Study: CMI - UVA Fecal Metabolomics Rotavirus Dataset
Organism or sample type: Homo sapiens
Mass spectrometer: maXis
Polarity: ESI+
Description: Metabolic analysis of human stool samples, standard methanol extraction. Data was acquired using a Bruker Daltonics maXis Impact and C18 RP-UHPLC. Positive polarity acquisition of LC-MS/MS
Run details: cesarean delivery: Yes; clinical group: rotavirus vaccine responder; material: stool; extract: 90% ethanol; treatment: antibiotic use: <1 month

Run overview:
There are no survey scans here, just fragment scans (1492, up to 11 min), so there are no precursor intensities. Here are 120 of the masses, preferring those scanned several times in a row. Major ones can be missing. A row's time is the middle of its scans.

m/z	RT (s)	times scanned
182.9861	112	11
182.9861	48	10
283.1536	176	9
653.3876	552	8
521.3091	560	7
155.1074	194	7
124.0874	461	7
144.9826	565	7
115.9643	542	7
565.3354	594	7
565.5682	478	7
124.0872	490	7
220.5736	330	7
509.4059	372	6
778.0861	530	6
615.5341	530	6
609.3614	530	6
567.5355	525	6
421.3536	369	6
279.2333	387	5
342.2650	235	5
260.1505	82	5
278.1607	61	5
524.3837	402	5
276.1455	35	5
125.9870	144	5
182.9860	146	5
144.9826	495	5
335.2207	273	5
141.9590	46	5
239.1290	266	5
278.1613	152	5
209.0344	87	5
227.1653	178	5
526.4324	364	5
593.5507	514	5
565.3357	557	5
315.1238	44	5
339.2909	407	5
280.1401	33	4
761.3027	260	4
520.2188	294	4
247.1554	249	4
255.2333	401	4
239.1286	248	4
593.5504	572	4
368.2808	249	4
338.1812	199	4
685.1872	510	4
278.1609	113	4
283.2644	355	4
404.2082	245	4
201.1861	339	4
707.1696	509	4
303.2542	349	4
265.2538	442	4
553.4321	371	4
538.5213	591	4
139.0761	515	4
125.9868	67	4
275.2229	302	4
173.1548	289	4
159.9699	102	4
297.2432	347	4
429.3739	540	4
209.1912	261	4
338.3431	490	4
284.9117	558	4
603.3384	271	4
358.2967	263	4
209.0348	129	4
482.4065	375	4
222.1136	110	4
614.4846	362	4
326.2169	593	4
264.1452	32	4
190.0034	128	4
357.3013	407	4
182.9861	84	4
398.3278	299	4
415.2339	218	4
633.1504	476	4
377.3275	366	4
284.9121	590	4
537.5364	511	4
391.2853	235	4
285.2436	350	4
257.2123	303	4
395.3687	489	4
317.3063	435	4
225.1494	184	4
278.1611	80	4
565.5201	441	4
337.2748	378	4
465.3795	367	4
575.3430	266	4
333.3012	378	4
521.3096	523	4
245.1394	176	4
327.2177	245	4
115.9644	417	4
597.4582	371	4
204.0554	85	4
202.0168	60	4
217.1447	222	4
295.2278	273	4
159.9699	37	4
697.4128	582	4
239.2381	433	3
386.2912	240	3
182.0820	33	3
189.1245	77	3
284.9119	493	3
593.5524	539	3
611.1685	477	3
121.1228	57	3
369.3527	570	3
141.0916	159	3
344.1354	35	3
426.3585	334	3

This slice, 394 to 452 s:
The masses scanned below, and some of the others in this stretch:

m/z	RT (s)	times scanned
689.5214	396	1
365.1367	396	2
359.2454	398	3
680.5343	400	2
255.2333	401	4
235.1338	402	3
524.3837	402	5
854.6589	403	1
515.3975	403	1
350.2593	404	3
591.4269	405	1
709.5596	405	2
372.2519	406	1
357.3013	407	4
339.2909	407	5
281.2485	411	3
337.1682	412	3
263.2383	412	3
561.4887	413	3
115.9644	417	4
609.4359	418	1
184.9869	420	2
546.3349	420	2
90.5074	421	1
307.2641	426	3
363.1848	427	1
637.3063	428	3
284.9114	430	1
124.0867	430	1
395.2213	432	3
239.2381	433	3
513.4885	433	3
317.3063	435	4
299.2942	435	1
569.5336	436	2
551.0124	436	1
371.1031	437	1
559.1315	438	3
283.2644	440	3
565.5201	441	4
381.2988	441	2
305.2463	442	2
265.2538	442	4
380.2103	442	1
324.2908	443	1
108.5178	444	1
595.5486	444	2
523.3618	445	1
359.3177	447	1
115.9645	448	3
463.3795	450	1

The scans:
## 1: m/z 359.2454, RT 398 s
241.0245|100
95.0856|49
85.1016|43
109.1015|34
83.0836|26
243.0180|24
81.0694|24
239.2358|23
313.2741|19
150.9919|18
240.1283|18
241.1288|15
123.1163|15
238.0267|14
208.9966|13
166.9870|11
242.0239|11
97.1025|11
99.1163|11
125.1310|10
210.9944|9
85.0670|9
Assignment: Reads as metal adduct ion.

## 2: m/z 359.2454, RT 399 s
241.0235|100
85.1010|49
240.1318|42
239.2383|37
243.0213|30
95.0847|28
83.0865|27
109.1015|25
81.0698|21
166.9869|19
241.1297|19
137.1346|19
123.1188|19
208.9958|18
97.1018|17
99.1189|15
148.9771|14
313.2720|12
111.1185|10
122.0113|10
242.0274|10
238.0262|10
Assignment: Reads as metal adduct ion.

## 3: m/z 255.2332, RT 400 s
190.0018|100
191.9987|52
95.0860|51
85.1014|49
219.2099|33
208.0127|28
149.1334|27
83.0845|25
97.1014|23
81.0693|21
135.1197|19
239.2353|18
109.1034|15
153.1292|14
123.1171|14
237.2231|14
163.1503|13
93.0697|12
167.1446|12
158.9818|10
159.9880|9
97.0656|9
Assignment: Ion formula C16H31O2+; adduct and structure open. A better scan would help confirm this.

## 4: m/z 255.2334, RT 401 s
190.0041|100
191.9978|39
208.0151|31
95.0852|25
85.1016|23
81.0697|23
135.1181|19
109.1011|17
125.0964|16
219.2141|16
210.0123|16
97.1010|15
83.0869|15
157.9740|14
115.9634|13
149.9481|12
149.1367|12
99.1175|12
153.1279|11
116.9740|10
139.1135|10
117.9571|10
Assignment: Ion formula C16H31O2+; adduct and structure open. A better scan would help confirm this. Some main peaks are unassigned, so the spectrum may be mixed.

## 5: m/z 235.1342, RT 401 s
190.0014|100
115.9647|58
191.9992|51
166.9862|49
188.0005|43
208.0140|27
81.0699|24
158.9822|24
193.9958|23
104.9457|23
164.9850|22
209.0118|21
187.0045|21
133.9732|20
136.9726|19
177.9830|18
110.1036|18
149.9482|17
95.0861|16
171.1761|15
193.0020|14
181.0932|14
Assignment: Tentative composition C14H19O3+. A better scan would help confirm this. Some main peaks are unassigned, so the spectrum may be mixed.

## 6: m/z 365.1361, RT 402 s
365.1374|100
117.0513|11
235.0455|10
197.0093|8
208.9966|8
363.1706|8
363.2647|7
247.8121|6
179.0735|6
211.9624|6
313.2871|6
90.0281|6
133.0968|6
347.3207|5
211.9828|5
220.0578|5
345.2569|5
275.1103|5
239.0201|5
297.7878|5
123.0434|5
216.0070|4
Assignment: Tentative composition C20H22NaO5+. A better scan would help confirm this.

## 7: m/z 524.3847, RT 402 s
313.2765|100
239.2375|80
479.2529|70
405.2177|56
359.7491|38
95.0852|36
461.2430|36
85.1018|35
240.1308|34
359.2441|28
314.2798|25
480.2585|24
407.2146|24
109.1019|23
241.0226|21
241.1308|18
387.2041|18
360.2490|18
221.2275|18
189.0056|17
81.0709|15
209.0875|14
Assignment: Fragments with one fitting formula: 109.1019 C8H13+, 85.1018 C6H13+.

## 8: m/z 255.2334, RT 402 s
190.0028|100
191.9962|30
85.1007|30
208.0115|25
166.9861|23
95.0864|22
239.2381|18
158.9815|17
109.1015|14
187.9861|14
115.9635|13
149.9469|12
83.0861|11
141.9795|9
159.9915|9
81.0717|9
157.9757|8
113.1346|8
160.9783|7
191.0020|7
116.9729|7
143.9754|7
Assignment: Tentative composition C16H31O2+. Some main peaks are unassigned, so the spectrum may be mixed.

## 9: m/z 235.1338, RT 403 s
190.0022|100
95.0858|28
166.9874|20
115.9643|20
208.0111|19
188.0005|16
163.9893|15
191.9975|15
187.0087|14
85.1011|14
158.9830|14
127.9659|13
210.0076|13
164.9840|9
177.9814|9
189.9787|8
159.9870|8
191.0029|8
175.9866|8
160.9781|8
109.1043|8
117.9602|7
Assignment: Tentative composition C14H19O3+. A better scan would help confirm this. Some main peaks are unassigned, so the spectrum may be mixed.

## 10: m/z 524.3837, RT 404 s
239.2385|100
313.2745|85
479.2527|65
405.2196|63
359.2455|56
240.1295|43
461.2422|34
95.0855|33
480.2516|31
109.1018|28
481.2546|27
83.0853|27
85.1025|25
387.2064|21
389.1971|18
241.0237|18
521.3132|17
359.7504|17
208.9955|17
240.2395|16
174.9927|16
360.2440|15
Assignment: Fragments with one fitting formula: 109.1018 C8H13+, 95.0855 C7H11+, 83.0853 C6H11+.

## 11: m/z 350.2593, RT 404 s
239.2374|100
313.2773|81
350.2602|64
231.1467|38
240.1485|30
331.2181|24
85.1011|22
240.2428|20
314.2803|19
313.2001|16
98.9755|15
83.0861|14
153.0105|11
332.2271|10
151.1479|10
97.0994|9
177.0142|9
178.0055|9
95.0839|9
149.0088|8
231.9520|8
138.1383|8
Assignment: Fragments with one fitting formula: 85.1011 C6H13+, 83.0861 C6H11+.

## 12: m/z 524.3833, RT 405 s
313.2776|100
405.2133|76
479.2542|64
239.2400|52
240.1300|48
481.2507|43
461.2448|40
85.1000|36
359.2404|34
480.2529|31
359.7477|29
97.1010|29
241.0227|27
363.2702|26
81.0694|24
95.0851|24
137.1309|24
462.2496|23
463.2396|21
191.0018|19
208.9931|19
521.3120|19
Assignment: Fragments with one fitting formula: 97.1010 C7H13+.

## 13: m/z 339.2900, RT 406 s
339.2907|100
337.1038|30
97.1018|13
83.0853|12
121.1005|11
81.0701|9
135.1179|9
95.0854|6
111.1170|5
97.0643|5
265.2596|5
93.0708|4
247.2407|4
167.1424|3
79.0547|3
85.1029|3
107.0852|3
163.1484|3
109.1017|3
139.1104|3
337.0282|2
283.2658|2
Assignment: Tentative composition C21H39O3+.
Annotated peaks:
- 79.0547 = C6H7+
- 81.0701 = C6H9+
- 83.0853 = C6H11+
- 93.0708 = C7H9+
- 95.0854 = C7H11+
- 97.0643 = C6H9O+
- 97.1018 = C7H13+
- 107.0852 = C8H11+
- 109.1017 = C8H13+
- 111.1170 = C8H15+
- 135.1179 = C10H15+
- 163.1484 = C12H19+ (C9H20O3 lost)
- 339.2907 = C21H39O3+ precursor

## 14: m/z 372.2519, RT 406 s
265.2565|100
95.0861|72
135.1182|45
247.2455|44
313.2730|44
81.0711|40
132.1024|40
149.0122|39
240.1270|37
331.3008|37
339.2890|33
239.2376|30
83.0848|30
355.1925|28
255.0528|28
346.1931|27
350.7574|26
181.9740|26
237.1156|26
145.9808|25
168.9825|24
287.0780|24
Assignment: Fragments with one fitting formula: 132.1024 C6H14NO2+, 95.0861 C7H11+.

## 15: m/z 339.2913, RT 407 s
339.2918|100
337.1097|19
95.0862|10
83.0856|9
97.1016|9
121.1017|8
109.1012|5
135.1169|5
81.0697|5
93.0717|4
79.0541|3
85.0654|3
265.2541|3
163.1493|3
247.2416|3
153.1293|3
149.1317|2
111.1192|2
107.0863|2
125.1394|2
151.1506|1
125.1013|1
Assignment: Tentative composition C21H39O3+.
Annotated peaks:
- 79.0541 = C6H7+
- 81.0697 = C6H9+
- 83.0856 = C6H11+
- 85.0654 = C5H9O+
- 95.0862 = C7H11+
- 97.1016 = C7H13+
- 107.0863 = C8H11+
- 109.1012 = C8H13+
- 121.1017 = C9H13+
- 135.1169 = C10H15+
- 163.1493 = C12H19+ (C9H20O3 lost)
- 265.2541 = C18H33O+ (C3H6O2 lost)
- 339.2918 = C21H39O3+ precursor

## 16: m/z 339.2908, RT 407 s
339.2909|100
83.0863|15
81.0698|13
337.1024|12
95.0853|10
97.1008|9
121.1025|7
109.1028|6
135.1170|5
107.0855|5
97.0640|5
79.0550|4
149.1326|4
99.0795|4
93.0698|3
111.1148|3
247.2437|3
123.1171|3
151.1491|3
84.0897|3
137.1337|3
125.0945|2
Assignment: Tentative composition C21H39O3+.
Annotated peaks:
- 79.0550 = C6H7+
- 81.0698 = C6H9+
- 83.0863 = C6H11+
- 93.0698 = C7H9+
- 95.0853 = C7H11+
- 97.1008 = C7H13+
- 107.0855 = C8H11+
- 121.1025 = C9H13+
- 123.1171 = C9H15+
- 135.1170 = C10H15+
- 137.1337 = C10H17+
- 149.1326 = C11H17+ (C10H22O3 lost)
- 151.1491 = C11H19+ (C10H20O3 lost)
- 247.2437 = C18H31+ (C3H8O3 lost)
- 339.2909 = C21H39O3+ precursor

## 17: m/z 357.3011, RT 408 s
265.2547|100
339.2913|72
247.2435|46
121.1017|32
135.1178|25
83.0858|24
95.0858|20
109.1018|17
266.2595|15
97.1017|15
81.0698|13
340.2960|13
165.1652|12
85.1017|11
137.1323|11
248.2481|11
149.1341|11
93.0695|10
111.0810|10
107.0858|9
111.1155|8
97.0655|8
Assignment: Lipid MG 18:1 (C21H40O4, [M+H]+), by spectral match.
Annotated peaks:
- 81.0698 = C6H9+
- 83.0858 = C6H11+
- 85.1017 = C6H13+
- 93.0695 = C7H9+
- 95.0858 = C7H11+
- 97.0655 = C6H9O+
- 97.1017 = C7H13+
- 107.0858 = C8H11+
- 109.1018 = C8H13+
- 111.0810 = C7H11O+
- 121.1017 = C9H13+
- 135.1178 = C10H15+
- 137.1323 = C10H17+
- 165.1652 = C12H21+ (C9H20O4 lost)
- 247.2435 = C18H31+
- 339.2913 = C21H39O3+ (H2O lost)

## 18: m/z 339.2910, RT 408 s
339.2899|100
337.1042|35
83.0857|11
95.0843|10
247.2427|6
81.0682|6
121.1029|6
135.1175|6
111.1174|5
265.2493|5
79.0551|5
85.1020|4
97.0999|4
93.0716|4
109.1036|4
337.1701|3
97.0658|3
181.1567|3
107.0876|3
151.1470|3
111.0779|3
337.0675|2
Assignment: Appears at about the same time as scan 17, and together they fit one molecule, C21H40O4, as [M+H]+ there and [M+H-H2O]+ here. So this ion is probably C21H39O3+.

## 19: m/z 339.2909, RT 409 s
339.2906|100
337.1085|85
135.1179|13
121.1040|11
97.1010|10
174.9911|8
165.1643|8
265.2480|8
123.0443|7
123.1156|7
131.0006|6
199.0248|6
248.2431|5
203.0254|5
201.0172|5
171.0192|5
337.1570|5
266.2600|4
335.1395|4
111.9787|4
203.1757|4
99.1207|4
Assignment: Appears at about the same time as scan 17, and the two masses fit one molecule, C21H40O4, as [M+H]+ there and [M+H-H2O]+ here. The ion is then C21H39O3+.

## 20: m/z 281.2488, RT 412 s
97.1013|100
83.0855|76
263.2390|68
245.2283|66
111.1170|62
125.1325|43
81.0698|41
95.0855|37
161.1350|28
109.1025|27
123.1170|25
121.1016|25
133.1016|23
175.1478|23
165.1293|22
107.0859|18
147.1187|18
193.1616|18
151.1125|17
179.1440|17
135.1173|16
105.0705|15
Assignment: Ion C18H33O2+, likely [M+H]+ of C18H32O2; structure open.
Annotated peaks:
- 81.0698 = C6H9+
- 83.0855 = C6H11+ (C12H22O2 lost)
- 95.0855 = C7H11+ (C11H22O2 lost)
- 97.1013 = C7H13+ (C11H20O2 lost)
- 105.0705 = C8H9+
- 107.0859 = C8H11+ (C10H22O2 lost)
- 109.1025 = C8H13+ (C10H20O2 lost)
- 111.1170 = C8H15+ (C10H18O2 lost)
- 121.1016 = C9H13+ (C9H20O2 lost)
- 123.1170 = C9H15+ (C9H18O2 lost)
- 125.1325 = C9H17+ (C9H16O2 lost)
- 133.1016 = C10H13+
- 135.1173 = C10H15+ (C8H18O2 lost)
- 151.1125 = C10H15O+ (C8H18O lost)
- 179.1440 = C12H19O+ (C6H14O lost)
- 245.2283 = C18H29+ (2 H2O lost)
- 263.2390 = C18H31O+ (H2O lost)

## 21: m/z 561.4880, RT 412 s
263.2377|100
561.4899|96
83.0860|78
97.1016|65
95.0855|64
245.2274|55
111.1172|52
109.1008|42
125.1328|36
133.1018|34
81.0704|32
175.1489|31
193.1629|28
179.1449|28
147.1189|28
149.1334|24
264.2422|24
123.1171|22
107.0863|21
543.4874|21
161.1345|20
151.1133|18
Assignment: Comes out with scan 20, and together they fit one molecule, C18H32O2, as [M+H]+ there and [2M+H]+ here. So this ion is probably C36H65O4+.
Annotated peaks:
- 81.0704 = C6H9+
- 83.0860 = C6H11+
- 95.0855 = C7H11+
- 97.1016 = C7H13+
- 107.0863 = C8H11+
- 109.1008 = C8H13+
- 111.1172 = C8H15+
- 123.1171 = C9H15+
- 125.1328 = C9H17+
- 133.1018 = C10H13+
- 149.1334 = C11H17+
- 151.1133 = C10H15O+
- 175.1489 = C13H19+
- 245.2274 = C18H29+
- 263.2377 = C18H31O+
- 561.4899 = C36H65O4+ precursor

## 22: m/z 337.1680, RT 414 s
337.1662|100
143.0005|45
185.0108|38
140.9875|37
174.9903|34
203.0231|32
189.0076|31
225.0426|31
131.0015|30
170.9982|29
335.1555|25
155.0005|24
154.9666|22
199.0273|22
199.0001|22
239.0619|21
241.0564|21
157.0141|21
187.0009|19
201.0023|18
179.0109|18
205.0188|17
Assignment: No annotation.

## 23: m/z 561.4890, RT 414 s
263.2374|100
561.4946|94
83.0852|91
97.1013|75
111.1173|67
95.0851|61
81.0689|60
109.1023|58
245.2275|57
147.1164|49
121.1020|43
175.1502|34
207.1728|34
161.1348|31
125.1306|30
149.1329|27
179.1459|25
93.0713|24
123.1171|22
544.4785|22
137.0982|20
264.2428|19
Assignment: Elutes with scan 20, and the two masses fit one molecule, C18H32O2, as [M+H]+ there and [2M+H]+ here. Going by this scan only: Fragments with one fitting formula: 149.1329 C11H17+, 123.1171 C9H15+, 121.1020 C9H13+, 111.1173 C8H15+, 97.1013 C7H13+.

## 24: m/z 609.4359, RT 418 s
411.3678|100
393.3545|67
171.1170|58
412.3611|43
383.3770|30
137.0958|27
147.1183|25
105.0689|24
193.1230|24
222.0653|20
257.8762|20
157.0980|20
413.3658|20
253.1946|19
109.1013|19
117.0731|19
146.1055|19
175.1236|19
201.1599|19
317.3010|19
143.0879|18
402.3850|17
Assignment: Ion formula C35H61O8+; adduct and structure open. A better scan would help confirm this.

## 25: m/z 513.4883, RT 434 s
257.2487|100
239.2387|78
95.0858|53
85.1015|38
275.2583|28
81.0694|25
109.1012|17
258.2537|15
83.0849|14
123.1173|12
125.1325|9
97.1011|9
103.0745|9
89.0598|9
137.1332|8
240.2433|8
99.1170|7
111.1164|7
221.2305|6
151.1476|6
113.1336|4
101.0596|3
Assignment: Ion formula C32H65O4+; adduct and structure open.
Annotated peaks:
- 81.0694 = C6H9+
- 83.0849 = C6H11+
- 85.1015 = C6H13+
- 95.0858 = C7H11+
- 97.1011 = C7H13+
- 99.1170 = C7H15+
- 109.1012 = C8H13+
- 111.1164 = C8H15+
- 113.1336 = C8H17+
- 123.1173 = C9H15+
- 125.1325 = C9H17+
- 137.1332 = C10H17+
- 239.2387 = C16H31O+
- 257.2487 = C16H33O2+
- 275.2583 = C16H35O3+

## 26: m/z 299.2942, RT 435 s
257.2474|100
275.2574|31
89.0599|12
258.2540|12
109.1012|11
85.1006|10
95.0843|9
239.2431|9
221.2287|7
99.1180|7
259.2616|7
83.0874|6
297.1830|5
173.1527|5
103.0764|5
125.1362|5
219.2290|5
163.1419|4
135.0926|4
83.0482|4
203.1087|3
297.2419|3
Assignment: Tentative composition C19H39O2+. Another ion of the same compound would help confirm this.

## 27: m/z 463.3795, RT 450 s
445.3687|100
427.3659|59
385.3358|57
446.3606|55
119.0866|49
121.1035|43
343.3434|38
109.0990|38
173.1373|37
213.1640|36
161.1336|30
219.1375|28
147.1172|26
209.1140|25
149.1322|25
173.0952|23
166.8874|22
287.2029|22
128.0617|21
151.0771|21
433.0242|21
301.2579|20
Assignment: Ion formula C29H51O4+; adduct and structure open. Some main peaks are unassigned, so the spectrum may be mixed.

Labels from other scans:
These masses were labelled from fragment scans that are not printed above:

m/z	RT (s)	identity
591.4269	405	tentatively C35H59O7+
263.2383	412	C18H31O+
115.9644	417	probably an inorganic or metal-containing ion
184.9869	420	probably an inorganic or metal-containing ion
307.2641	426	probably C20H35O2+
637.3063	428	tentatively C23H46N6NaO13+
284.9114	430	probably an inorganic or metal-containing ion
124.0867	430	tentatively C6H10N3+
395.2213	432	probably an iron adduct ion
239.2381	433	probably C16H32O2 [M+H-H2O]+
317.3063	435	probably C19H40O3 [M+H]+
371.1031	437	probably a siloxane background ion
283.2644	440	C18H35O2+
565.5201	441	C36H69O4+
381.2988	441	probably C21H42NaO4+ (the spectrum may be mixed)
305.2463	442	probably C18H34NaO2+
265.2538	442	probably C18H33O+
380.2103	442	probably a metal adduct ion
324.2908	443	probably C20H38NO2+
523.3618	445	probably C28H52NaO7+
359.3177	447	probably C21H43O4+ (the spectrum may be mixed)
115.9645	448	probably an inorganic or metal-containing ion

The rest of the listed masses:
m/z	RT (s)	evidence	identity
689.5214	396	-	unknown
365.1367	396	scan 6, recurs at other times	tentatively C20H22NaO5+ (perhaps background, or a peak's tail)
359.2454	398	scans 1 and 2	probably a metal adduct ion
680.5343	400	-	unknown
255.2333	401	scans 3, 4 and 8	probably C16H31O2+
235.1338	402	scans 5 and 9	tentatively C14H19O3+ (the spectrum may be mixed)
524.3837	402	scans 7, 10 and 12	unknown
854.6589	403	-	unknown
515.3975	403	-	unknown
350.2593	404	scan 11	unknown
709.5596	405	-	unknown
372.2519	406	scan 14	unknown
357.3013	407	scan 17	putatively MG 18:1, C21H40O4 [M+H]+
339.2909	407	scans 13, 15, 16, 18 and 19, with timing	probably [M+H-H2O]+ of the molecule that gives 357.3013 (putatively MG 18:1)
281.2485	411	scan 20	probably C18H32O2 [M+H]+
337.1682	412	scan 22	unknown
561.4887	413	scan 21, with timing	probably [2M+H]+ of the molecule that gives 281.2485 (C18H32O2)
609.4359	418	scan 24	probably C35H61O8+
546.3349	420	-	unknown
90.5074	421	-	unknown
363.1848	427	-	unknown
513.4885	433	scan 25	C32H65O4+
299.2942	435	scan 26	tentatively C19H39O2+
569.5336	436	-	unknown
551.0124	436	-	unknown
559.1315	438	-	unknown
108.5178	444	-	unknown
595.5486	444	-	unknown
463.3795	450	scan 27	probably C29H51O4+ (the spectrum may be mixed)

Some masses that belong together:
- At 407 s, 2 masses probably come from one molecule, putatively MG 18:1 (C21H40O4): 357.3013 [M+H]+ and 339.2909 [M+H-H2O]+.
- At 411 s, 2 masses probably come from one molecule, C18H32O2: 281.2485 [M+H]+ and 561.4887 [2M+H]+.